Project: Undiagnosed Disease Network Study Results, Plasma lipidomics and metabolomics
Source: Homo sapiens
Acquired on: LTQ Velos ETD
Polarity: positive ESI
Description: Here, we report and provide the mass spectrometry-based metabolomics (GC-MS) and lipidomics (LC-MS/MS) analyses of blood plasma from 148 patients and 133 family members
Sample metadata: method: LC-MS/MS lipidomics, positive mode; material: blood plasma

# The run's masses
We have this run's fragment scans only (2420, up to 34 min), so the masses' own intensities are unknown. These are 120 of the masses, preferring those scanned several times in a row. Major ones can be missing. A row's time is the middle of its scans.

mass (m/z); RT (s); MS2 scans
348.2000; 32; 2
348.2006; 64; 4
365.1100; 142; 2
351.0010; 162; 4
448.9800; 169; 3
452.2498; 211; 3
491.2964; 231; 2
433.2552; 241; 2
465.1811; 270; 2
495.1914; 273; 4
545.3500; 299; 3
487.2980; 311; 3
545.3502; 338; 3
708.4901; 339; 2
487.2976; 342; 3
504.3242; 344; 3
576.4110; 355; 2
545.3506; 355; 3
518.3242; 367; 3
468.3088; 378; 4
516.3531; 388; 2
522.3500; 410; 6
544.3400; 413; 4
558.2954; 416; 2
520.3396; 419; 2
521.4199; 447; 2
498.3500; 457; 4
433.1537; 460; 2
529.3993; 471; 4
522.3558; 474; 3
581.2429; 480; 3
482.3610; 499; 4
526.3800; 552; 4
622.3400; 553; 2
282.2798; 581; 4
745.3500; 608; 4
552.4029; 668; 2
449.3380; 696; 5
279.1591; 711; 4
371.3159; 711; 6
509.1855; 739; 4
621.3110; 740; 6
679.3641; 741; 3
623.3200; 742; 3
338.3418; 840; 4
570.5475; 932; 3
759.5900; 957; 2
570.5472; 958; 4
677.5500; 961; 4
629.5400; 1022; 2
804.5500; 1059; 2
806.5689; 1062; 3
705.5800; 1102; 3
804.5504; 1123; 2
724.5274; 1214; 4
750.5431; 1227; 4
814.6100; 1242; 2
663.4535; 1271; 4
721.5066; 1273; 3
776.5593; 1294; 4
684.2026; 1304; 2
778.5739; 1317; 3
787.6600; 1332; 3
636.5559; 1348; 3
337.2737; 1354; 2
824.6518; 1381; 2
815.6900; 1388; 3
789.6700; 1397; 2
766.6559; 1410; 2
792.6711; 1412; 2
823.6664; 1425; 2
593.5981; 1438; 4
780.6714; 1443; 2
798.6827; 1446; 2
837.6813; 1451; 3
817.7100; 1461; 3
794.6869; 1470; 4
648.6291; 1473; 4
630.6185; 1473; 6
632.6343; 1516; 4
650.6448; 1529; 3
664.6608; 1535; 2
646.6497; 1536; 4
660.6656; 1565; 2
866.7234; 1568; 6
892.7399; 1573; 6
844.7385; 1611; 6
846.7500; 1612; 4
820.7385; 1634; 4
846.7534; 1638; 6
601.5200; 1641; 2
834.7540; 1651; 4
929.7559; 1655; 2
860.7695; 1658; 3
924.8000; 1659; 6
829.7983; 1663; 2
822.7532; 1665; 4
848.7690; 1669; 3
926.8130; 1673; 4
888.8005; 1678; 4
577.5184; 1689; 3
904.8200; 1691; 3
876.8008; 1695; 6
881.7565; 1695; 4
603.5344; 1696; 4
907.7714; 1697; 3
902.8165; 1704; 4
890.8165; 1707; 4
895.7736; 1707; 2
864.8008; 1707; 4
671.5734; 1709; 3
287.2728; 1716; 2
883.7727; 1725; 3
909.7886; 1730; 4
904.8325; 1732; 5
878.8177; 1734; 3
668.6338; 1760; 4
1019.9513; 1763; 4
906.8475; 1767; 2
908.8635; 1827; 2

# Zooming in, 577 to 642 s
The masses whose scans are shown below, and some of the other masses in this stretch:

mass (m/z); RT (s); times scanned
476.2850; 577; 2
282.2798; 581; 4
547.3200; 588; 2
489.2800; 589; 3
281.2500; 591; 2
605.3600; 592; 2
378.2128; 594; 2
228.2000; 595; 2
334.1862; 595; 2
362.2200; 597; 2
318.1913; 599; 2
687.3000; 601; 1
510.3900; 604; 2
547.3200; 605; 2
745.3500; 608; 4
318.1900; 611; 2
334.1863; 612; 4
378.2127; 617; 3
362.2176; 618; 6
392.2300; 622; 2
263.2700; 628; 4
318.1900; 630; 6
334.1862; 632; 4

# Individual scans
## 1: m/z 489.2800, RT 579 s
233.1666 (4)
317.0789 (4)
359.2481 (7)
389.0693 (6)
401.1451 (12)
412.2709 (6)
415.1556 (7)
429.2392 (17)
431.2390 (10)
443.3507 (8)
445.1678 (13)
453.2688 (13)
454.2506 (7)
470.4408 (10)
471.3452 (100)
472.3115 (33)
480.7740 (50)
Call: Best ion formula, uncertain: C26H42NaO7+. A better scan would help confirm this.

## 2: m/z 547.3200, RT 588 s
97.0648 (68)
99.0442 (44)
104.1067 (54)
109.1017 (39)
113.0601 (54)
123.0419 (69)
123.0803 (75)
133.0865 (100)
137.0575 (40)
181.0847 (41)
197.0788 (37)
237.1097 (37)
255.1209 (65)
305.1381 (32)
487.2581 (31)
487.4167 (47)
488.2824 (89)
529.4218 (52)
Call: Fragments with one fitting formula: 133.0865 C6H13O3+, 113.0601 C6H9O2+, 109.1017 C8H13+, 104.1067 C5H14NO+, 99.0442 C5H7O2+. Often a marker: 133.0865 (polyethylene glycol unit), 104.1067 (choline); isomers are possible. Formula: undetermined. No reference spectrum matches.

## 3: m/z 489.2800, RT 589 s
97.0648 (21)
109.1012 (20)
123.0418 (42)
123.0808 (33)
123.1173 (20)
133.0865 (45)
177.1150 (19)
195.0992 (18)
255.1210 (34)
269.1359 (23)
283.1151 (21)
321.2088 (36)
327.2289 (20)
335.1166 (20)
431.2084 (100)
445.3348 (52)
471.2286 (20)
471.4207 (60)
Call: Precursor loses C6H10O5 to 327.2289. Fragments with one fitting formula: 133.0865 C6H13O3+, 123.1173 C9H15+, 123.0808 C8H11O+, 109.1012 C8H13+. Often a marker: 133.0865 (polyethylene glycol unit); isomers are possible. Formula: undetermined. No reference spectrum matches.

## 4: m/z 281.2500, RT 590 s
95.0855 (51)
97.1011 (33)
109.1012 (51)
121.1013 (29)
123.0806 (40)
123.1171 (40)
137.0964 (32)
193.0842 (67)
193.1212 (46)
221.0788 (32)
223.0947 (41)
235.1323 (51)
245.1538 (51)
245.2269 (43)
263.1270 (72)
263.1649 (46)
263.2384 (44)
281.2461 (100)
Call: Best ion formula, uncertain: C18H33O2+. Estimated probability 0.70.
Assigned peaks: 95.0855 = C7H11+; 97.1011 = C7H13+; 109.1012 = C8H13+; 121.1013 = C9H13+; 123.0806 = C8H11O+; 123.1171 = C9H15+; 137.0964 = C9H13O+; 245.2269 = C18H29+ loss of 2 H2O; 263.2384 = C18H31O+ loss of H2O; 281.2461 = C18H33O2+ precursor

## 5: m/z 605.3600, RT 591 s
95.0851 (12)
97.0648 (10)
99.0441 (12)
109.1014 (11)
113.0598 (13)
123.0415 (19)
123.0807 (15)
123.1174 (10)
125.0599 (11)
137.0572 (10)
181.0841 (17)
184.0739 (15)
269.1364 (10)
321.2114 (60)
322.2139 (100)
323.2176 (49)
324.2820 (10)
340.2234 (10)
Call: Fragments with one fitting formula: 125.0599 C7H9O2+, 123.1174 C9H15+, 123.0807 C8H11O+, 113.0598 C6H9O2+, 109.1014 C8H13+, 99.0441 C5H7O2+, 97.0648 C6H9O+, 95.0851 C7H11+. Formula: undetermined. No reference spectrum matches.

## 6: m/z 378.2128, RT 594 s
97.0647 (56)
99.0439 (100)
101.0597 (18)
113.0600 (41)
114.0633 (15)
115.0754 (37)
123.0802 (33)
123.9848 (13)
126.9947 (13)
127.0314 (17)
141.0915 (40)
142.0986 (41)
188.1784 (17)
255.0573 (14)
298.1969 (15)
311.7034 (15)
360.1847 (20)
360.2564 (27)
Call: Best ion formula, uncertain: C17H32NO8+. A better scan would help confirm this. Estimated probability 0.74.
Assigned peaks: 97.0647 = C6H9O+; 99.0439 = C5H7O2+; 101.0597 = C5H9O2+; 113.0600 = C6H9O2+; 115.0754 = C6H11O2+; 123.0802 = C8H11O+; 141.0915 = C8H13O2+

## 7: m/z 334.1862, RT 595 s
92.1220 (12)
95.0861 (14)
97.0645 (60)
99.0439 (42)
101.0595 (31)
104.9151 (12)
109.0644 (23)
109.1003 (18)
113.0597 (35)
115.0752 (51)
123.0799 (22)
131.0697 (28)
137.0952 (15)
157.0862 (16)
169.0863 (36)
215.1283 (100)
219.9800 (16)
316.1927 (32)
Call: Best ion formula, uncertain: C15H28NO7+. The call may need more than this one scan. Estimated probability 0.82.
Assigned peaks: 95.0861 = C7H11+; 97.0645 = C6H9O+; 99.0439 = C5H7O2+; 101.0595 = C5H9O2+; 109.0644 = C7H9O+; 109.1003 = C8H13+; 113.0597 = C6H9O2+; 115.0752 = C6H11O2+; 123.0799 = C8H11O+; 131.0697 = C6H11O3+; 157.0862 = C8H13O3+; 169.0863 = C9H13O3+; 215.1283 = C11H19O4+

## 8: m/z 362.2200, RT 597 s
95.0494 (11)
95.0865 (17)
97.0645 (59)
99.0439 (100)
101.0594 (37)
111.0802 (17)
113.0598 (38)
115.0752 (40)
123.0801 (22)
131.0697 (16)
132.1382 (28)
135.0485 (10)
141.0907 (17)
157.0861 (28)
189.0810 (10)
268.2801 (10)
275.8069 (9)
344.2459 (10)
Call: Fragments with one fitting formula: 157.0861 C8H13O3+, 132.1382 C7H18NO+, 113.0598 C6H9O2+, 95.0494 C6H7O+. Formula: undetermined. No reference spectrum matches.

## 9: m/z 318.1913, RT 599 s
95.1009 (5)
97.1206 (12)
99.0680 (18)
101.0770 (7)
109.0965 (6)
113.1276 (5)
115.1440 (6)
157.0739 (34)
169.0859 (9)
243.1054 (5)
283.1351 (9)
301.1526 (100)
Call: Composition C15H28NO6+; not identified further. A better scan would help confirm this.

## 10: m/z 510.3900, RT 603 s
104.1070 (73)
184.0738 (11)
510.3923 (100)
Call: Probably LPC O-18:0, C26H56NO6P, as [M+H]+. Estimated probability 0.75.
Assigned peaks: 104.1070 = C5H14NO+; 184.0738 = C5H15NO4P+; 510.3923 = C26H57NO6P+ precursor

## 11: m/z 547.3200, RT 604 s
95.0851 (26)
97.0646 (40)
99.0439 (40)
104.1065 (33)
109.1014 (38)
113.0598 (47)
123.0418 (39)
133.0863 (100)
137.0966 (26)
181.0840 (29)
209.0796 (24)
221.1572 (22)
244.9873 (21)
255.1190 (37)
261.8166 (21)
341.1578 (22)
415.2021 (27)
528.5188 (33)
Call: Fragments with one fitting formula: 137.0966 C9H13O+, 133.0863 C6H13O3+, 113.0598 C6H9O2+, 109.1014 C8H13+, 104.1065 C5H14NO+, 95.0851 C7H11+. Often a marker: 133.0863 (polyethylene glycol unit), 104.1065 (choline); isomers are possible. Formula: undetermined. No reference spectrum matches.

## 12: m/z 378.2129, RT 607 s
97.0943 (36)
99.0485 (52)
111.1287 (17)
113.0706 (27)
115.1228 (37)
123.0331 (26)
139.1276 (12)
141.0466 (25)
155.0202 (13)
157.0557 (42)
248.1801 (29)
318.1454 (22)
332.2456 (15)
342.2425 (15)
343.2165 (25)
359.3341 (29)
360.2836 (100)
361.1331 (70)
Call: Best ion formula, uncertain: C17H32NO8+. A better scan would help confirm this.

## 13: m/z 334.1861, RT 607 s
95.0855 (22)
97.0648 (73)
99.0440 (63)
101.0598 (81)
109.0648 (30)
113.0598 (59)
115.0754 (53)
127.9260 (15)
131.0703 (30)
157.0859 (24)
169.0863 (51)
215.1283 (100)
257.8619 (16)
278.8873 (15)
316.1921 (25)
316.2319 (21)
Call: Best ion formula, uncertain: C15H28NO7+. The call may need more than this one scan. Estimated probability 0.82.
Assigned peaks: 95.0855 = C7H11+; 97.0648 = C6H9O+; 99.0440 = C5H7O2+; 101.0598 = C5H9O2+; 109.0648 = C7H9O+; 113.0598 = C6H9O2+; 115.0754 = C6H11O2+; 131.0703 = C6H11O3+; 157.0859 = C8H13O3+; 169.0863 = C9H13O3+; 215.1283 = C11H19O4+

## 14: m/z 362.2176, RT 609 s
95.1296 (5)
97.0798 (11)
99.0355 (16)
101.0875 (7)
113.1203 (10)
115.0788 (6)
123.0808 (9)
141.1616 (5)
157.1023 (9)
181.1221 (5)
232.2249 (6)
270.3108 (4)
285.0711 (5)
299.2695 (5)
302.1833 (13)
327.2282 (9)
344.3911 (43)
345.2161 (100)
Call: Composition C17H32NO7+; not identified further. A better scan would help confirm this. Estimated probability 0.95.
Assigned peaks: 123.0808 = C8H11O+; 157.1023 = C12H13+; 181.1221 = C11H17O2+

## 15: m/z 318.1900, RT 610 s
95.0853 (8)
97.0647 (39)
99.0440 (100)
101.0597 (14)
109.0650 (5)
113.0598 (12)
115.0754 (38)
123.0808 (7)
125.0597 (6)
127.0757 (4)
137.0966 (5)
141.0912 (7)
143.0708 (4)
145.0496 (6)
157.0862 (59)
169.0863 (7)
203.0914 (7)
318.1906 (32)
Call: Ion C15H28NO6+, likely [M+NH4]+ of C15H24O6; structure open. Estimated probability 0.93.
Assigned peaks: 95.0853 = C7H11+; 97.0647 = C6H9O+; 99.0440 = C5H7O2+; 101.0597 = C5H9O2+; 109.0650 = C7H9O+; 113.0598 = C6H9O2+; 115.0754 = C6H11O2+; 123.0808 = C8H11O+; 125.0597 = C7H9O2+; 127.0757 = C7H11O2+; 137.0966 = C9H13O+; 141.0912 = C8H13O2+; 143.0708 = C7H11O3+; 145.0496 = C6H9O4+; 157.0862 = C8H13O3+; 169.0863 = C9H13O3+; 203.0914 = C9H15O5+; 318.1906 = C15H28NO6+ precursor

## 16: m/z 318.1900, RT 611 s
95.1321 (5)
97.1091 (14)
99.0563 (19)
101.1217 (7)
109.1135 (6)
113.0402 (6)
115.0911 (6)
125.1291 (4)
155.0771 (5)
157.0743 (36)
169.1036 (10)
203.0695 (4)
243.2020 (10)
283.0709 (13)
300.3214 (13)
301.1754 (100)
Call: Composition C15H28NO6+; not identified further. A better scan would help confirm this. Much of the strong signal is not assigned to this ion.

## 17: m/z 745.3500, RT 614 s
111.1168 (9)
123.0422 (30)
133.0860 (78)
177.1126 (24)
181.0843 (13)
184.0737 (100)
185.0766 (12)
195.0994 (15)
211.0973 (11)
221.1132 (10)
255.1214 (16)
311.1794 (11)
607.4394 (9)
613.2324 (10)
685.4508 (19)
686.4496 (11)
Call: Fragments with one fitting formula: 133.0860 C6H13O3+, 111.1168 C8H15+. Often a marker: 133.0860 (polyethylene glycol unit); isomers are possible. Formula: undetermined. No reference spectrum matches.

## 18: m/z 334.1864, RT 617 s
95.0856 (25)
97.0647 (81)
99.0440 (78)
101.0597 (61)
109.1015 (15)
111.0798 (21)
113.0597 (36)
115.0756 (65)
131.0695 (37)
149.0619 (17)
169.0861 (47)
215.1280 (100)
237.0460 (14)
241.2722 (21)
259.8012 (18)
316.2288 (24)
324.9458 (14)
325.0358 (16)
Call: Best ion formula, uncertain: C15H28NO7+. The call may need more than this one scan. Estimated probability 0.80.
Assigned peaks: 95.0856 = C7H11+; 97.0647 = C6H9O+; 99.0440 = C5H7O2+; 101.0597 = C5H9O2+; 109.1015 = C8H13+; 111.0798 = C7H11O+; 113.0597 = C6H9O2+; 115.0756 = C6H11O2+; 131.0695 = C6H11O3+; 169.0861 = C9H13O3+; 215.1280 = C11H19O4+

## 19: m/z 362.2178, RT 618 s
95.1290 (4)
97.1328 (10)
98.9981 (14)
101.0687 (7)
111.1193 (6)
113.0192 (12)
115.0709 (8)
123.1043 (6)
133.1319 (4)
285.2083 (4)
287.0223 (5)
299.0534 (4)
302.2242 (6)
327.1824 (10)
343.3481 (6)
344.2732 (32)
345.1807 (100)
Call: Composition C17H32NO7+; not identified further. A better scan would help confirm this.

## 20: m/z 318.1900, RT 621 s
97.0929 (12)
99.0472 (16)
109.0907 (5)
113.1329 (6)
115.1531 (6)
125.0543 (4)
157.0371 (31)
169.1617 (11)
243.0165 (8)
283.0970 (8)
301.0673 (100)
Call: Composition C15H28NO6+; not identified further. A better scan would help confirm this. Much of the strong signal is not assigned to this ion.

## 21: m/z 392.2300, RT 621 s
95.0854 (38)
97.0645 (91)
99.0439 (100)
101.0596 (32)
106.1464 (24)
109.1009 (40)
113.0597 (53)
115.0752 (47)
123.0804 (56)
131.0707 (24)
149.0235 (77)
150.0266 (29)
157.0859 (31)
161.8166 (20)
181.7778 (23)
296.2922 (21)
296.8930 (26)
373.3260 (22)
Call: Best ion formula, uncertain: C18H34NO8+. A better scan would help confirm this. Estimated probability 0.66.
Assigned peaks: 95.0854 = C7H11+; 97.0645 = C6H9O+; 99.0439 = C5H7O2+; 101.0596 = C5H9O2+; 109.1009 = C8H13+; 113.0597 = C6H9O2+; 115.0752 = C6H11O2+; 123.0804 = C8H11O+; 131.0707 = C6H11O3+; 149.0235 = C8H5O3+; 157.0859 = C8H13O3+

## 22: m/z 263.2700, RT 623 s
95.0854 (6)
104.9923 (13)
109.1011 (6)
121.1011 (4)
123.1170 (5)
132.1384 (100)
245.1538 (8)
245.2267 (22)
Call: Best ion formula, uncertain: C14H35N2O2+. Estimated probability 0.74.
Assigned peaks: 95.0854 = C7H11+; 109.1011 = C8H13+; 121.1011 = C9H13+; 123.1170 = C9H15+; 132.1384 = C7H18NO+

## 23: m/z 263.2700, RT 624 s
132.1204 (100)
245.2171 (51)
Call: Best ion formula, uncertain: C14H35N2O2+. A better scan would help confirm this. Much of the strong signal is not assigned to this ion.

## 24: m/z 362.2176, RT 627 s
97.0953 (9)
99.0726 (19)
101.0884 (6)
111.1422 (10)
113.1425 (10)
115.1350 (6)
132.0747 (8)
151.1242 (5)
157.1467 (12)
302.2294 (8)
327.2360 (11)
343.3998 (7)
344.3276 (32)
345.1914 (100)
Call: Ion C17H32NO7+, likely [M+NH4]+ of C17H28O7; structure open. A better scan would help confirm this. Estimated probability 0.75.
Assigned peaks: 345.1914 = C17H29O7+ loss of NH3

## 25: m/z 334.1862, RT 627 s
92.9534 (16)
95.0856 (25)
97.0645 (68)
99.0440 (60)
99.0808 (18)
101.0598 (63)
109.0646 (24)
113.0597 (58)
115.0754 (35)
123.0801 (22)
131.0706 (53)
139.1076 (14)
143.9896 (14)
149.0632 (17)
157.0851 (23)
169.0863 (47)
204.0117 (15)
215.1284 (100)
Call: Best ion formula, uncertain: C15H28NO7+. The call may need more than this one scan. Estimated probability 0.82.
Assigned peaks: 95.0856 = C7H11+; 97.0645 = C6H9O+; 99.0440 = C5H7O2+; 99.0808 = C6H11O+; 101.0598 = C5H9O2+; 109.0646 = C7H9O+; 113.0597 = C6H9O2+; 115.0754 = C6H11O2+; 123.0801 = C8H11O+; 131.0706 = C6H11O3+; 157.0851 = C8H13O3+; 169.0863 = C9H13O3+; 215.1284 = C11H19O4+

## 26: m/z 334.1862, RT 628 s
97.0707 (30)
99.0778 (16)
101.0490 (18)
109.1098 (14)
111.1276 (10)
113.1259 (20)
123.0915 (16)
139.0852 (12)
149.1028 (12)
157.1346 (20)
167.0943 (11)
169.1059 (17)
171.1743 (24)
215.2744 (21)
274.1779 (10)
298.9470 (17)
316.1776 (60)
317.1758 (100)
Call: Fragments with one fitting formula: 123.0915 C7H11N2+. Formula: undetermined. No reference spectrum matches.

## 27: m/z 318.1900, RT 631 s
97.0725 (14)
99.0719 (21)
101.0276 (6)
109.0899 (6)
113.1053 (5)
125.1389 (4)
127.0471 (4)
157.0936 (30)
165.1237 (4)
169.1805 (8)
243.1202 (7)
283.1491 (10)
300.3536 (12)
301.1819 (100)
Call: Composition C15H28NO6+; not identified further. A better scan would help confirm this. Much of the strong signal is not assigned to this ion.

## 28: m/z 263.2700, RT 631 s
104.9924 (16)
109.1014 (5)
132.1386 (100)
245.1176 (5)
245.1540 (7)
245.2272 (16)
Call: Best ion formula, uncertain: C14H35N2O2+. Estimated probability 0.74.
Assigned peaks: 109.1014 = C8H13+; 132.1386 = C7H18NO+

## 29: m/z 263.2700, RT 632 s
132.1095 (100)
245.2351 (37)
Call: Best ion formula, uncertain: C14H35N2O2+. A better scan would help confirm this. Much of the strong signal is not assigned to this ion.

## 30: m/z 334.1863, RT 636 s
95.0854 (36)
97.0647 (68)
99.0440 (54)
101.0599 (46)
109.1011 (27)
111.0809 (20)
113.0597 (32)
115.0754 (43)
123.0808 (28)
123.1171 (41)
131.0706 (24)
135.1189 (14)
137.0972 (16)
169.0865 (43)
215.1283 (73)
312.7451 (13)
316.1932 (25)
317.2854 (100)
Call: Best ion formula, uncertain: C15H28NO7+. The call may need more than this one scan. Estimated probability 0.80.
Assigned peaks: 95.0854 = C7H11+; 97.0647 = C6H9O+; 99.0440 = C5H7O2+; 101.0599 = C5H9O2+; 109.1011 = C8H13+; 111.0809 = C7H11O+; 113.0597 = C6H9O2+; 115.0754 = C6H11O2+; 123.0808 = C8H11O+; 123.1171 = C9H15+; 131.0706 = C6H11O3+; 169.0865 = C9H13O3+; 215.1283 = C11H19O4+

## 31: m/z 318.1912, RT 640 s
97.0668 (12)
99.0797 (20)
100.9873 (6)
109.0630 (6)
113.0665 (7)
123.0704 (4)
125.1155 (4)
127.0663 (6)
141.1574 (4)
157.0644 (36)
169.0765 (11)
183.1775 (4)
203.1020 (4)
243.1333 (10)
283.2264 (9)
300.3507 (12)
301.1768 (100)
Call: Composition C15H28NO6+; not identified further. A better scan would help confirm this. Much of the strong signal is not assigned to this ion.

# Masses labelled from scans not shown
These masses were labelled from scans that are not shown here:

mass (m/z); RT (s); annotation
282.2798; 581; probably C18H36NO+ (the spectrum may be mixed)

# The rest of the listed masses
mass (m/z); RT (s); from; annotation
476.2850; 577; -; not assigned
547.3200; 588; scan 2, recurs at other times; not assigned (perhaps background, or a peak's tail)
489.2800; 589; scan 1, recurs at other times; tentatively C26H42NaO7+ (perhaps background, or a peak's tail)
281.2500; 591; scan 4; tentatively C18H33O2+
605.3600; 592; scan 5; not assigned
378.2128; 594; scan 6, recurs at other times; tentatively C17H32NO8+ (perhaps background, or a peak's tail)
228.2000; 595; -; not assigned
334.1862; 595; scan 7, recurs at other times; tentatively C15H28NO7+ (perhaps background, or a peak's tail)
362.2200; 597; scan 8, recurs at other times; not assigned (perhaps background, or a peak's tail)
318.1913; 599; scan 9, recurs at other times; probably C15H28NO6+ (perhaps background, or a peak's tail)
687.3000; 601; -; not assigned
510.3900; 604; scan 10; likely LPC O-18:0, C26H56NO6P [M+H]+
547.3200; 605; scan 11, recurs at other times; not assigned (perhaps background, or a peak's tail)
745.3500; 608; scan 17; not assigned
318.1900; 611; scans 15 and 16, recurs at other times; probably C15H24O6 [M+NH4]+ (perhaps background, or a peak's tail)
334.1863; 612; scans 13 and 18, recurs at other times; tentatively C15H28NO7+ (perhaps background, or a peak's tail)
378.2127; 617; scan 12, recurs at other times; tentatively C17H32NO8+ (perhaps background, or a peak's tail)
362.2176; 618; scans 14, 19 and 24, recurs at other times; probably C17H28O7 [M+NH4]+ (perhaps background, or a peak's tail)
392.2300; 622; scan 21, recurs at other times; tentatively C18H34NO8+ (perhaps background, or a peak's tail)
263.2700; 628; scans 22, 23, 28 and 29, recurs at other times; tentatively C14H35N2O2+ (perhaps background, or a peak's tail)
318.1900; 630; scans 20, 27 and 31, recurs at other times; probably C15H28NO6+ (the spectrum may be mixed) (perhaps background, or a peak's tail)
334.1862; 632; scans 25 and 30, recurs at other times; tentatively C15H28NO7+ (perhaps background, or a peak's tail)